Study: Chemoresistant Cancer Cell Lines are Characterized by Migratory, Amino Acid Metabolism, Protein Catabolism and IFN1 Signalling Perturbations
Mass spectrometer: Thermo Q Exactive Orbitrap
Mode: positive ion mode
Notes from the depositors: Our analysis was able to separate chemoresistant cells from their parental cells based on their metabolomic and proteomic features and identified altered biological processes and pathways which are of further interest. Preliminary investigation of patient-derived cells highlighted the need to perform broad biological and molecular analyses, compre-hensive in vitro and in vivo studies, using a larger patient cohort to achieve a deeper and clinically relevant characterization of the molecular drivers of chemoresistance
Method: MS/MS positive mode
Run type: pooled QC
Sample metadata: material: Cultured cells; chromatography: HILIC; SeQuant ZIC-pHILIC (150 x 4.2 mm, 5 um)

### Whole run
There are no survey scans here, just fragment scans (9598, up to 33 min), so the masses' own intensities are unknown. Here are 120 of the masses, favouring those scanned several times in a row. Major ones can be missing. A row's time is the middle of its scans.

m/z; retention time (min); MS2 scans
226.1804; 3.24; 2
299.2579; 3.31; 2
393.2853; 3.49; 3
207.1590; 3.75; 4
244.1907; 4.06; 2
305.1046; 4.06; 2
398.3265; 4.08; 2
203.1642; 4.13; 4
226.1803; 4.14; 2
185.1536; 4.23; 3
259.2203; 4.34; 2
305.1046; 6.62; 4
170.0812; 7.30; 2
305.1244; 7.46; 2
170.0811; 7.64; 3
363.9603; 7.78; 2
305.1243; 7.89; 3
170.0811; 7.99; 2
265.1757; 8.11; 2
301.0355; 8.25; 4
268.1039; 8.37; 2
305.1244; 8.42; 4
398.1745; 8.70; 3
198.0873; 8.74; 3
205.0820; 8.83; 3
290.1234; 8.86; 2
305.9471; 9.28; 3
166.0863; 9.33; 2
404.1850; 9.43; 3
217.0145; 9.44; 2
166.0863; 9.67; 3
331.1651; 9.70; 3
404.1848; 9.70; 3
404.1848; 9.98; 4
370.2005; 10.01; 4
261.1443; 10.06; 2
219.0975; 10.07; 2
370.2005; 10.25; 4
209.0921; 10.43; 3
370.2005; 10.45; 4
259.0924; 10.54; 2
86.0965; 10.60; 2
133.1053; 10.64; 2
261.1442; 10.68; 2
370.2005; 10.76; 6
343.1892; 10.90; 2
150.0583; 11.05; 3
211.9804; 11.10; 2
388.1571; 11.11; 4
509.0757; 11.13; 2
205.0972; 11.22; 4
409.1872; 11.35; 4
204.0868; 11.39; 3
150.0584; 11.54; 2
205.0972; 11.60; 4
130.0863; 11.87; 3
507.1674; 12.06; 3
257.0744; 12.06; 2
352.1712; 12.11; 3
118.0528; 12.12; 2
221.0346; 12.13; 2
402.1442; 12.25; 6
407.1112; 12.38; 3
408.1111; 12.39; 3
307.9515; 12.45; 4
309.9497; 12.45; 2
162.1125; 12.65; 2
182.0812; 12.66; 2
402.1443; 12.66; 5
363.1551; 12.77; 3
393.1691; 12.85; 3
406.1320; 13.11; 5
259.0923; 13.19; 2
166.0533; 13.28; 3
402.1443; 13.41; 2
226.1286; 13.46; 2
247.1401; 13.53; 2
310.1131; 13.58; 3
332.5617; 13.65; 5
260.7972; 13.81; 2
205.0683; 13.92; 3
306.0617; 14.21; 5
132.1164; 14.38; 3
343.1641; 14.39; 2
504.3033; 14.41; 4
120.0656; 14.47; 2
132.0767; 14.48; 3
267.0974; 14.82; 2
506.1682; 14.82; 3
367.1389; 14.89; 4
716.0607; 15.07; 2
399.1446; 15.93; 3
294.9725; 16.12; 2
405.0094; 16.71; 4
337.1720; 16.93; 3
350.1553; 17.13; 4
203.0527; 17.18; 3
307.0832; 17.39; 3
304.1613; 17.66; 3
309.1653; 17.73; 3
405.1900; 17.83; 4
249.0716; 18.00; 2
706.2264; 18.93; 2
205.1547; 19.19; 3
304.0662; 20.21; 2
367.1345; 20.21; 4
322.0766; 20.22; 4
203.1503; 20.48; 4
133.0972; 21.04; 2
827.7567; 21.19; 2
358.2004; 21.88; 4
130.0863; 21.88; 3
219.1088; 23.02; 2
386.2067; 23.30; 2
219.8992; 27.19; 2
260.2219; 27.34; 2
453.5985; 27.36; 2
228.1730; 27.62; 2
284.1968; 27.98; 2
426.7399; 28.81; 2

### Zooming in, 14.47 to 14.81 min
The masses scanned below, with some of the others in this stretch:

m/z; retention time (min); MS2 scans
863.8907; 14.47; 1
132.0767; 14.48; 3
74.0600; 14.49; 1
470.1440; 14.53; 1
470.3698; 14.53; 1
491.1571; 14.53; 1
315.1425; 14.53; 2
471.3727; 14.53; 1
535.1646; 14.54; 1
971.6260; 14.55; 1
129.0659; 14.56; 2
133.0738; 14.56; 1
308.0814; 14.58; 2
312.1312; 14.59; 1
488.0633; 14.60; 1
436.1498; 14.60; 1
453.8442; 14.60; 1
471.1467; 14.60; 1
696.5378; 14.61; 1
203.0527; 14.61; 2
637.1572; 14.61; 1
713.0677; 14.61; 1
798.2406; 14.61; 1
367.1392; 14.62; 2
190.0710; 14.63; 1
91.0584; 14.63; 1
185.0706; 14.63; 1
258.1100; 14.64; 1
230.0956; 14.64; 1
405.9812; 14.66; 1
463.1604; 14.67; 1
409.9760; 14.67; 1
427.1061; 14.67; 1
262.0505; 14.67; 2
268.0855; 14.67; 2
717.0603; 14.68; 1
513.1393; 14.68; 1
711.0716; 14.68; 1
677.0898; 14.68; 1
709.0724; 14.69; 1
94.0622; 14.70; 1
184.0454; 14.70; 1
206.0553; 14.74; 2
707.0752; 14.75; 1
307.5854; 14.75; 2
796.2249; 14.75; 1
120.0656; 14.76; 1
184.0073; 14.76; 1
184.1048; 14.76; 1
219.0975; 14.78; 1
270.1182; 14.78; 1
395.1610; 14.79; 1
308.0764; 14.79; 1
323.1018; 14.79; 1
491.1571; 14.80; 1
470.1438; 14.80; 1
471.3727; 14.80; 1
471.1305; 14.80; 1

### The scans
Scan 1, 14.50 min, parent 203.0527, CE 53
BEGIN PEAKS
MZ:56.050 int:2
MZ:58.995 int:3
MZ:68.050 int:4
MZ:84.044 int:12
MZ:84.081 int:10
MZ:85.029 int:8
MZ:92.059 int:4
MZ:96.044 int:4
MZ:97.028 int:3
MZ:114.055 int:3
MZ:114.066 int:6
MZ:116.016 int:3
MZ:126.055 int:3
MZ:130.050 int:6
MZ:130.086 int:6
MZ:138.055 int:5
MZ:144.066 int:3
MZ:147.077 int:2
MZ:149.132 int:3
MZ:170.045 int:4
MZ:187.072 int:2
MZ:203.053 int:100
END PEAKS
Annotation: By mass alone: 138.055 C7H8NO2+, 130.050 C5H8NO3+, 126.055 C6H8NO2+, 96.044 C5H6NO+, 84.044 C4H6NO+, 68.050 C4H6N+, 56.050 C3H6N+.

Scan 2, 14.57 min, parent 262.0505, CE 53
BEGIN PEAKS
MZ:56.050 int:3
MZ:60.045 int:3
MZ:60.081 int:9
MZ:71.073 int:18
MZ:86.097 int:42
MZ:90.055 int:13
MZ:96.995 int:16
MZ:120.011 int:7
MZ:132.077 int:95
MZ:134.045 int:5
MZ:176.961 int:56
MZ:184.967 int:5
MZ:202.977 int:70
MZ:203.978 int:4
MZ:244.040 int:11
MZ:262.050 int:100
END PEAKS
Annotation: Mass differences fit H2O to 244.040, C3H9N to 202.977. By mass alone: 90.055 C3H8NO2+, 60.081 C3H10N+.

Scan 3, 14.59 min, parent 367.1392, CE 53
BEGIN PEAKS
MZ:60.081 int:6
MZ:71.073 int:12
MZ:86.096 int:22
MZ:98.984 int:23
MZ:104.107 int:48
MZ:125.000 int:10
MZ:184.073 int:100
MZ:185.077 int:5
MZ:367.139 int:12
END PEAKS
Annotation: Tentative composition C10H29N2O8P2+. (p = 0.58).
Peak formulas, by exact mass:
367.139 = C10H29N2O8P2+ precursor
184.073 = C5H15NO4P+
125.000 = C2H6O4P+
104.107 = C5H14NO+
98.984 = H4O4P+
86.096 = C5H12N+
60.081 = C3H10N+

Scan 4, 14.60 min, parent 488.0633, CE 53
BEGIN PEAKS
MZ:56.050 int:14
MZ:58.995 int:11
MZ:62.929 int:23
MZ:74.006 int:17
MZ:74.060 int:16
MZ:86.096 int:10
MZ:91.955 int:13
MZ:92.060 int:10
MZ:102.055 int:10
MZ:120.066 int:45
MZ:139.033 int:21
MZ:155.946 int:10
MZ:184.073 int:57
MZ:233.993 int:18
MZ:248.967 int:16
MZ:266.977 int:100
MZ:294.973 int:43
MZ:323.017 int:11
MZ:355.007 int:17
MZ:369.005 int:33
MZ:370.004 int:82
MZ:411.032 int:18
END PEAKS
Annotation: By mass alone: 120.066 C4H10NO3+, 102.055 C4H8NO2+, 86.096 C5H12N+, 74.060 C3H8NO+, 56.050 C3H6N+.

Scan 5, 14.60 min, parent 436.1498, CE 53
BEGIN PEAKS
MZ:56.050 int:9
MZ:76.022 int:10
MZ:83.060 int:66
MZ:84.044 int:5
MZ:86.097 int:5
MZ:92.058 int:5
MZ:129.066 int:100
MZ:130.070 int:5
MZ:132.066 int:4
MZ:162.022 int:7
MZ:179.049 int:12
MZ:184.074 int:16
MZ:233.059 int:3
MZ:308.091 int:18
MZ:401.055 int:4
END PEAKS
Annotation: Tentative formulas, best first: C15H26N5O8S+ 0.23. By mass alone: 129.066 C5H9N2O2+, 83.060 C4H7N2+, 56.050 C3H6N+.

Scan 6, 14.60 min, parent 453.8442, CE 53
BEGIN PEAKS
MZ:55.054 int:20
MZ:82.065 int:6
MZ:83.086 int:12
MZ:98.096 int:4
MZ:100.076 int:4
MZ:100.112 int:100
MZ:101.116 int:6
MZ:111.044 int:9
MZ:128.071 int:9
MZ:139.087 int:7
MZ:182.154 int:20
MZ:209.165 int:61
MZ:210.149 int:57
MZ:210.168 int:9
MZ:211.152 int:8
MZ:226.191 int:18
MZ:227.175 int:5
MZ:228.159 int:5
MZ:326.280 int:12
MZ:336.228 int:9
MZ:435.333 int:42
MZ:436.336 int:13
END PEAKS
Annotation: By mass alone: 139.087 C7H11N2O+, 128.071 C6H10NO2+, 111.044 C6H7O2+, 100.112 C6H14N+, 83.086 C6H11+, 82.065 C5H8N+, 55.054 C4H7+. The spectrum may be mixed.

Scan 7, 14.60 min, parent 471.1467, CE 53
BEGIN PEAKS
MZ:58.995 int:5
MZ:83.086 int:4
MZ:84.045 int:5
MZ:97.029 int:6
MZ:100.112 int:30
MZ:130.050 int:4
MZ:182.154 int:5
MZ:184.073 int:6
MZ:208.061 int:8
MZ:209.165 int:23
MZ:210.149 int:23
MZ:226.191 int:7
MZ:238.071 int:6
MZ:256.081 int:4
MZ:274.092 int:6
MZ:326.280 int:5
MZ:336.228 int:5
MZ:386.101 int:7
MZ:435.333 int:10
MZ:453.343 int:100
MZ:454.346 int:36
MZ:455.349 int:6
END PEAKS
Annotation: By mass alone: 100.112 C6H14N+, 97.029 C5H5O2+. The spectrum may be mixed.

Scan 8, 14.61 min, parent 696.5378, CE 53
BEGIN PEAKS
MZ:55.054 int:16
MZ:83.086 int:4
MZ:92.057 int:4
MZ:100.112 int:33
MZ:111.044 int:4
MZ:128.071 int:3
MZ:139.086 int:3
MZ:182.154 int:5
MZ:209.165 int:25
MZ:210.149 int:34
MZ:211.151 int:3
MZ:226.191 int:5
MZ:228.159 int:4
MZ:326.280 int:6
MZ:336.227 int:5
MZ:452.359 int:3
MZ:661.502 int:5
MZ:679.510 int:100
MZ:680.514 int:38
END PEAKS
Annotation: Tentatively O=C1CCCCC(=O)NCCCCCCNC(=O)CCCCC(=O)NCCCCCCNC(=O)CCCCC(=O)NCCCCCCN1 or a related isomer (C36H66N6O6, [M+NH4]+). (p = 0.51).
Peak formulas, by exact mass:
679.510 = C36H67N6O6+ loss of NH3
661.502 = C36H65N6O5+ loss of H2O + NH3
228.159 = C12H22NO3+
226.191 = C12H24N3O+
210.149 = C12H20NO2+
209.165 = C12H21N2O+
182.154 = C11H20NO+
111.044 = C6H7O2+
100.112 = C6H14N+
55.054 = C4H7+
Chance of each structure for C36H66N6O6 [M+NH4]+:
O=C1CCCCC(=O)NCCCCCCNC(=O)CCCCC(=O)NCCCCCCNC(=O)CCCCC(=O)NCCCCCCN1: 0.36
other: 0.64

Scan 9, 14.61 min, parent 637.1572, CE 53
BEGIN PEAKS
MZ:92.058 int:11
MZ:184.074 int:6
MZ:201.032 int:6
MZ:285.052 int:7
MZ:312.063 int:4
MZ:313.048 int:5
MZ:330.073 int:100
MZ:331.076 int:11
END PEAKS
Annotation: Ion formula C20H34N6NaO12S2+; adduct and structure open. (p = 0.97)

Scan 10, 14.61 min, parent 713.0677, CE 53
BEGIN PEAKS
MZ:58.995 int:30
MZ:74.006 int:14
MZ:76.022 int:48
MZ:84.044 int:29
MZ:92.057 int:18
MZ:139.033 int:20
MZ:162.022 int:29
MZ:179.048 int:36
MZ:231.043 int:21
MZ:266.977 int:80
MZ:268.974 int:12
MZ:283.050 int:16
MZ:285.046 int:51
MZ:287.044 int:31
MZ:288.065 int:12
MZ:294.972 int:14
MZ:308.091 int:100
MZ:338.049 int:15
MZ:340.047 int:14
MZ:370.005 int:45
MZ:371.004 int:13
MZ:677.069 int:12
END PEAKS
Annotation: By mass alone: 84.044 C4H6NO+.

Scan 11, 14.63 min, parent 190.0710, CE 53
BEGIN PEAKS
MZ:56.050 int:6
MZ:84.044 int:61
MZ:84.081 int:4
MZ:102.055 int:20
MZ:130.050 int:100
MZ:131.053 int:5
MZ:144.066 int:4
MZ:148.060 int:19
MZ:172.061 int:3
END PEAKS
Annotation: Neutral formula C7H11NO5 ([M+H]+); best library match N-acetyl-dl-glutamic acid, SMILES CC(O)=NC(CCC(=O)O)C(=O)O. Regioisomers cannot be ruled out by MS2. Belongs to Organic acids and derivatives > Carboxylic acids and derivatives.
Peak formulas, by exact mass:
172.061 = C7H10NO4+ loss of H2O
148.060 = C5H10NO4+ loss of C2H2O
144.066 = C6H10NO3+ loss of CH2O2
130.050 = C5H8NO3+ (piece *CC(N=C(C)O)C(=O)O)
102.055 = C4H8NO2+ loss of C3H4O3
84.044 = C4H6NO+
56.050 = C3H6N+

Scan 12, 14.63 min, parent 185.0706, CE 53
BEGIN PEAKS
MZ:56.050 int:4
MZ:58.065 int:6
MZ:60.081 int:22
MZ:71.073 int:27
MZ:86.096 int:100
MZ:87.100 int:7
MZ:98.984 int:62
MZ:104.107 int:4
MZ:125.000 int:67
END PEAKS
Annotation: By mass alone: 60.081 C3H10N+, 58.065 C3H8N+. The spectrum may be mixed.

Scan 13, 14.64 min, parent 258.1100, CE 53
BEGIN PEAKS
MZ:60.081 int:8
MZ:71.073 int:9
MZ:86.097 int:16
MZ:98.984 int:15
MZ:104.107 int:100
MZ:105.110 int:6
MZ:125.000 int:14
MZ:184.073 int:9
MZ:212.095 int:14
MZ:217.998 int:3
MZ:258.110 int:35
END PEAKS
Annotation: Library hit: Glycero-3-phosphocholine; C8H20NO6P; [M+H]+; C[N+](C)(C)CCOP(=O)([O-])OCC(O)CO. Class: Lipids and lipid-like molecules / Glycerophospholipids.
Peak formulas, by exact mass:
258.110 = C8H21NO6P+ precursor
184.073 = C5H15NO4P+ loss of C3H6O2
125.000 = C2H6O4P+
104.107 = C5H14NO+
98.984 = H4O4P+
86.097 = C5H12N+
60.081 = C3H10N+

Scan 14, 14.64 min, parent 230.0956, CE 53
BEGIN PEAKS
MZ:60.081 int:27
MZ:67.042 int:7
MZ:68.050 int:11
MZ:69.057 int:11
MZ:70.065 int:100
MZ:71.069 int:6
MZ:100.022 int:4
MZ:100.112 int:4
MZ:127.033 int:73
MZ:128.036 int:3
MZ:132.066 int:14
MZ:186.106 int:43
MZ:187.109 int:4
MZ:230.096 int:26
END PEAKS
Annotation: Ion formula C9H16N3O2S+; adduct and structure open. (p = 0.99). Likely class: Carboxylic acids and derivatives.
Peak formulas, by exact mass:
230.096 = C9H16N3O2S+ precursor
186.106 = C8H16N3S+ loss of CO2
127.033 = C5H7N2S+
100.022 = C4H6NS+
70.065 = C4H8N+
68.050 = C4H6N+
60.081 = C3H10N+

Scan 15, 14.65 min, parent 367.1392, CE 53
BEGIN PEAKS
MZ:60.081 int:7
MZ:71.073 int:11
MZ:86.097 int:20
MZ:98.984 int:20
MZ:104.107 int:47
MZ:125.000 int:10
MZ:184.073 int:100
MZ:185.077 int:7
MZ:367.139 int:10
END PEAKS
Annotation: Tentative composition C10H29N2O8P2+. (p = 0.58).
Peak formulas, by exact mass:
367.139 = C10H29N2O8P2+ precursor
184.073 = C5H15NO4P+
125.000 = C2H6O4P+
104.107 = C5H14NO+
98.984 = H4O4P+
86.097 = C5H12N+
60.081 = C3H10N+

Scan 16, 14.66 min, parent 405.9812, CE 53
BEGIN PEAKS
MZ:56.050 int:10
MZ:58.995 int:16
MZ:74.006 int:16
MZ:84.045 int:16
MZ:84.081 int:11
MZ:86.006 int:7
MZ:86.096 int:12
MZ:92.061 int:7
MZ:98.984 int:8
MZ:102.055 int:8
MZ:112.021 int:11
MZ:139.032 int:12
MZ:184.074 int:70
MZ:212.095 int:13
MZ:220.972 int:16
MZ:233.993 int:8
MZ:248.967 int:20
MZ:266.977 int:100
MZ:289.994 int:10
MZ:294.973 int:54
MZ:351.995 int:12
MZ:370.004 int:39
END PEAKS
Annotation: Tentative formulas, best first: C14H13ClNO7S2+ 0.09. Mass differences fit HCl to 370.004. By mass alone: 102.055 C4H8NO2+, 86.096 C5H12N+, 84.081 C5H10N+, 84.045 C4H6NO+, 56.050 C3H6N+.

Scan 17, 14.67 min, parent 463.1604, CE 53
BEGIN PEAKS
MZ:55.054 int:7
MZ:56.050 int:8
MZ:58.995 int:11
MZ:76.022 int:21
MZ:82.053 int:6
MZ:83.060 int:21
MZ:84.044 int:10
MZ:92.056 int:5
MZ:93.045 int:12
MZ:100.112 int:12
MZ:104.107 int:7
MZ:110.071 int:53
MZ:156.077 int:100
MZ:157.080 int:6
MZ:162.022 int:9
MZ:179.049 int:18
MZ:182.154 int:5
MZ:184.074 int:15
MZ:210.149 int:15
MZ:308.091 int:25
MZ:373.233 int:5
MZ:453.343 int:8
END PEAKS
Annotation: Tentative formulas, best first: C16H27N6O8S+ 0.42. By mass alone: 156.077 C6H10N3O2+, 110.071 C5H8N3+, 104.107 C5H14NO+, 100.112 C6H14N+, 93.045 C5H5N2+, 84.044 C4H6NO+, 83.060 C4H7N2+, 56.050 C3H6N+, 55.054 C4H7+.

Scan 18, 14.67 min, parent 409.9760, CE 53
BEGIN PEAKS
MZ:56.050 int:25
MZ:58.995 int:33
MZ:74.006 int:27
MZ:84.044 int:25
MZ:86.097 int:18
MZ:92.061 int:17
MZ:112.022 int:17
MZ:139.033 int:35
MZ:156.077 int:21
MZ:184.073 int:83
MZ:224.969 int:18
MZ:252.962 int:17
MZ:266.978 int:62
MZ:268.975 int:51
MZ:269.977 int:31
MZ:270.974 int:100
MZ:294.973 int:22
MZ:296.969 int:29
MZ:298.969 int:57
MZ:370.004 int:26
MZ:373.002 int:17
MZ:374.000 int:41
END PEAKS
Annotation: Mass differences fit HCl to 374.000. By mass alone: 156.077 C6H10N3O2+, 86.097 C5H12N+, 84.044 C4H6NO+, 56.050 C3H6N+.

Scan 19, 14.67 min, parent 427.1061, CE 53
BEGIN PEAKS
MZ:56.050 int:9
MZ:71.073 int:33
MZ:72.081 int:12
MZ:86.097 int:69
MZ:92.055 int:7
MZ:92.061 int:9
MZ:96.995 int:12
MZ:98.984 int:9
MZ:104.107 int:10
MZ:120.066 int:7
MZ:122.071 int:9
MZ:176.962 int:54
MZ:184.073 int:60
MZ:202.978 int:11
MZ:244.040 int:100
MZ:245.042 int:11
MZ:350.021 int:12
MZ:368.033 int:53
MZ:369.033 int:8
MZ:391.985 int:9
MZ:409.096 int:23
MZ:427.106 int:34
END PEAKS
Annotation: Mass differences fit H2O to 409.096, C3H9N to 368.033. By mass alone: 122.071 C6H8N3+, 120.066 C4H10NO3+, 104.107 C5H14NO+, 86.097 C5H12N+, 72.081 C4H10N+, 56.050 C3H6N+.

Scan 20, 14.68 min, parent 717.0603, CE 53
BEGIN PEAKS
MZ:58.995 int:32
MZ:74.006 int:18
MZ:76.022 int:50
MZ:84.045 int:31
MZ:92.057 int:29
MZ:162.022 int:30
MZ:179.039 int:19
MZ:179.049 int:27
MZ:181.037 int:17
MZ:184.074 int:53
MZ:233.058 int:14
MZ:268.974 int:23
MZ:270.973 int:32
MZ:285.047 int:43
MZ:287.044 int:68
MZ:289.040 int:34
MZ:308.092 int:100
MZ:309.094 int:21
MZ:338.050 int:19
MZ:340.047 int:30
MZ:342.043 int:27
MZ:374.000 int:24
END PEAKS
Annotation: By mass alone: 84.045 C4H6NO+.

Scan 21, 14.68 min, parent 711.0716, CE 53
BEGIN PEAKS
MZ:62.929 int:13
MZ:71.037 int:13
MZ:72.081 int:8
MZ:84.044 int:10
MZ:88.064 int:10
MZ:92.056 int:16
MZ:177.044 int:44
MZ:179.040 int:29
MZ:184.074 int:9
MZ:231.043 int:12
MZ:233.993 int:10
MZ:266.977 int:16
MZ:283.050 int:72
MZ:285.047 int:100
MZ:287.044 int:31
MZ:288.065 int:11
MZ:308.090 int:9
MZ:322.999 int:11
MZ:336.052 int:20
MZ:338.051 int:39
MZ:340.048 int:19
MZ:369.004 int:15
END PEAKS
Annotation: By mass alone: 84.044 C4H6NO+, 72.081 C4H10N+.

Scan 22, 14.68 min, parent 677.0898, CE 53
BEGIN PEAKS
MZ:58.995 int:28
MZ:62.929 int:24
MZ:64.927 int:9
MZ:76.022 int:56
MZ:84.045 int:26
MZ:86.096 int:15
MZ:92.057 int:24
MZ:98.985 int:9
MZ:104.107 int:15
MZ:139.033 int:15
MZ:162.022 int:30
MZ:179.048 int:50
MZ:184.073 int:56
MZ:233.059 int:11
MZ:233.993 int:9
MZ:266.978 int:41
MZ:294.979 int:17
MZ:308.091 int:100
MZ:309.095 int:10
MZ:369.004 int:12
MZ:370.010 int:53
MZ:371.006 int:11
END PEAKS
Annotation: By mass alone: 104.107 C5H14NO+, 86.096 C5H12N+, 84.045 C4H6NO+.

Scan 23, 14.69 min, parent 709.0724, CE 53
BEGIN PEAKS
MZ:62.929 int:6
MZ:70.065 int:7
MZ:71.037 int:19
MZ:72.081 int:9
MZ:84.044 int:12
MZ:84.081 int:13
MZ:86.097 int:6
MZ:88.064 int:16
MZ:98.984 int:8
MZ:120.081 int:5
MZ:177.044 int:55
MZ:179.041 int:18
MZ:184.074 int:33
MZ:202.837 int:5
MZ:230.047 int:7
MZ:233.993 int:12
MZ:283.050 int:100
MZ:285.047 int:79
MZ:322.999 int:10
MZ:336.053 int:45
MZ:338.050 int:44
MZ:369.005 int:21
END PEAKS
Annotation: By mass alone: 120.081 C8H10N+, 86.097 C5H12N+, 84.081 C5H10N+, 84.044 C4H6NO+, 72.081 C4H10N+, 70.065 C4H8N+.

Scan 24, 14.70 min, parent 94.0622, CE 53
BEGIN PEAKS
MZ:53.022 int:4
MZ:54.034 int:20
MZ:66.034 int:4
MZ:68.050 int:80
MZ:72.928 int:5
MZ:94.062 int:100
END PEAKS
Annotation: No annotation.

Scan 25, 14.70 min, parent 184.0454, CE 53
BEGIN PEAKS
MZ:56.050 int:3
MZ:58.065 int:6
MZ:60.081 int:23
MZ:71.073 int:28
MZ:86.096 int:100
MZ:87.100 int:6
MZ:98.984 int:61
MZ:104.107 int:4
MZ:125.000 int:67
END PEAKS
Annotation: Unassigned. The spectrum may be mixed.

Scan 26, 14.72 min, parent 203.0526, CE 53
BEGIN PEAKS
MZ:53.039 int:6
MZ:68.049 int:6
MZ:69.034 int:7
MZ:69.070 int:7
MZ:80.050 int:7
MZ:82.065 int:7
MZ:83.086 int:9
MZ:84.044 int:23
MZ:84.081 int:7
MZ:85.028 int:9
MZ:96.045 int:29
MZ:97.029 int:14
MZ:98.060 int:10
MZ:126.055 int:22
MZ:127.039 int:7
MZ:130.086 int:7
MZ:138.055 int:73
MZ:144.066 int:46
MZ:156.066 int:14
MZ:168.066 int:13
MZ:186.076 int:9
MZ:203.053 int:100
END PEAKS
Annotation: Tentative composition C6H12NaO6+. This spectrum alone may not be enough to confirm it. Some main peaks are unassigned, so the spectrum may be mixed.

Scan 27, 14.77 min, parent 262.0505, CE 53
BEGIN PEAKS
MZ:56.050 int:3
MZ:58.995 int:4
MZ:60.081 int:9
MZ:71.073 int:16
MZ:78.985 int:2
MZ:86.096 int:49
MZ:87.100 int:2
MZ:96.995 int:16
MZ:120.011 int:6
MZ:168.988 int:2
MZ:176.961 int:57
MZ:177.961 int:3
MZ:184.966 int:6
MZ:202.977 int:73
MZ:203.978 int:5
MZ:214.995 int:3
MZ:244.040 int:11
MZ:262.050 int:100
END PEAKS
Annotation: Tentative formulas, best first: C6H17NO6PS+ 0.19; C11H13NNaO3S+ 0.11. Mass differences fit H2O to 244.040, C3H9N to 202.977. By mass alone: 60.081 C3H10N+.

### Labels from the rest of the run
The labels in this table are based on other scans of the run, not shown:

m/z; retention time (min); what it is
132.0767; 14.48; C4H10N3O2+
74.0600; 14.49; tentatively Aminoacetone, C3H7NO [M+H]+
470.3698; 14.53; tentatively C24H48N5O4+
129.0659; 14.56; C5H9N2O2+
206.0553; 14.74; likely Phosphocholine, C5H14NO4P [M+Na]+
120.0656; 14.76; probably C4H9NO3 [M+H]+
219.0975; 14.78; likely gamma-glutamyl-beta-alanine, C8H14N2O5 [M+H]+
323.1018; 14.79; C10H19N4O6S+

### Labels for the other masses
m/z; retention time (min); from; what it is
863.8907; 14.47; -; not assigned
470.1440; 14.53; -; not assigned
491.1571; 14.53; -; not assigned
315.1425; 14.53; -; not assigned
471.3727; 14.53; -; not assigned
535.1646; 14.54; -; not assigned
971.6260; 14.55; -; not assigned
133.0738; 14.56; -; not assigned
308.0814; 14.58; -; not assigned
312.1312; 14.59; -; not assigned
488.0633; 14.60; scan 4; not assigned
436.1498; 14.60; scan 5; not assigned
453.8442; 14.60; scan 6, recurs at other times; not assigned (perhaps background, or a peak's tail)
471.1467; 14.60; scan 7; not assigned
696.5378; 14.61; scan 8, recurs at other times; tentatively O=C1CCCCC(=O)NCCCCCCNC(=O)CCCCC(=O)NCCCCCCNC(=O)CCCCC(=O)NCCCCCCN1 or an isomer, C36H66N6O6 [M+NH4]+, usually a lab contaminant (perhaps background, or a peak's tail)
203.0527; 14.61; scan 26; tentatively C6H12NaO6+ (the spectrum may be mixed)
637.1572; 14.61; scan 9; C20H34N6NaO12S2+
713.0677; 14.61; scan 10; not assigned
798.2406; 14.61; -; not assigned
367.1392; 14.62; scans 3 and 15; tentatively C10H29N2O8P2+
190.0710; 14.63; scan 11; putatively N-acetyl-dl-glutamic acid, C7H11NO5 [M+H]+
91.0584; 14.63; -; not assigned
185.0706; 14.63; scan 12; not assigned
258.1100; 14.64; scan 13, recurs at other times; putatively Glycero-3-phosphocholine, C8H20NO6P [M+H]+ (perhaps background, or a peak's tail)
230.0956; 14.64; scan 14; C9H16N3O2S+
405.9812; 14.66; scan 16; not assigned
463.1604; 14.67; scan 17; not assigned
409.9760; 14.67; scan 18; not assigned
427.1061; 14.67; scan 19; not assigned
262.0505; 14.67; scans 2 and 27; not assigned
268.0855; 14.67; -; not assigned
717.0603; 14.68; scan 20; not assigned
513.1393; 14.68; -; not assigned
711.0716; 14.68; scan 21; not assigned
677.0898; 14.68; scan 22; not assigned
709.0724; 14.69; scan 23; not assigned
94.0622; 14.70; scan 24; not assigned
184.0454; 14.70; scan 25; not assigned
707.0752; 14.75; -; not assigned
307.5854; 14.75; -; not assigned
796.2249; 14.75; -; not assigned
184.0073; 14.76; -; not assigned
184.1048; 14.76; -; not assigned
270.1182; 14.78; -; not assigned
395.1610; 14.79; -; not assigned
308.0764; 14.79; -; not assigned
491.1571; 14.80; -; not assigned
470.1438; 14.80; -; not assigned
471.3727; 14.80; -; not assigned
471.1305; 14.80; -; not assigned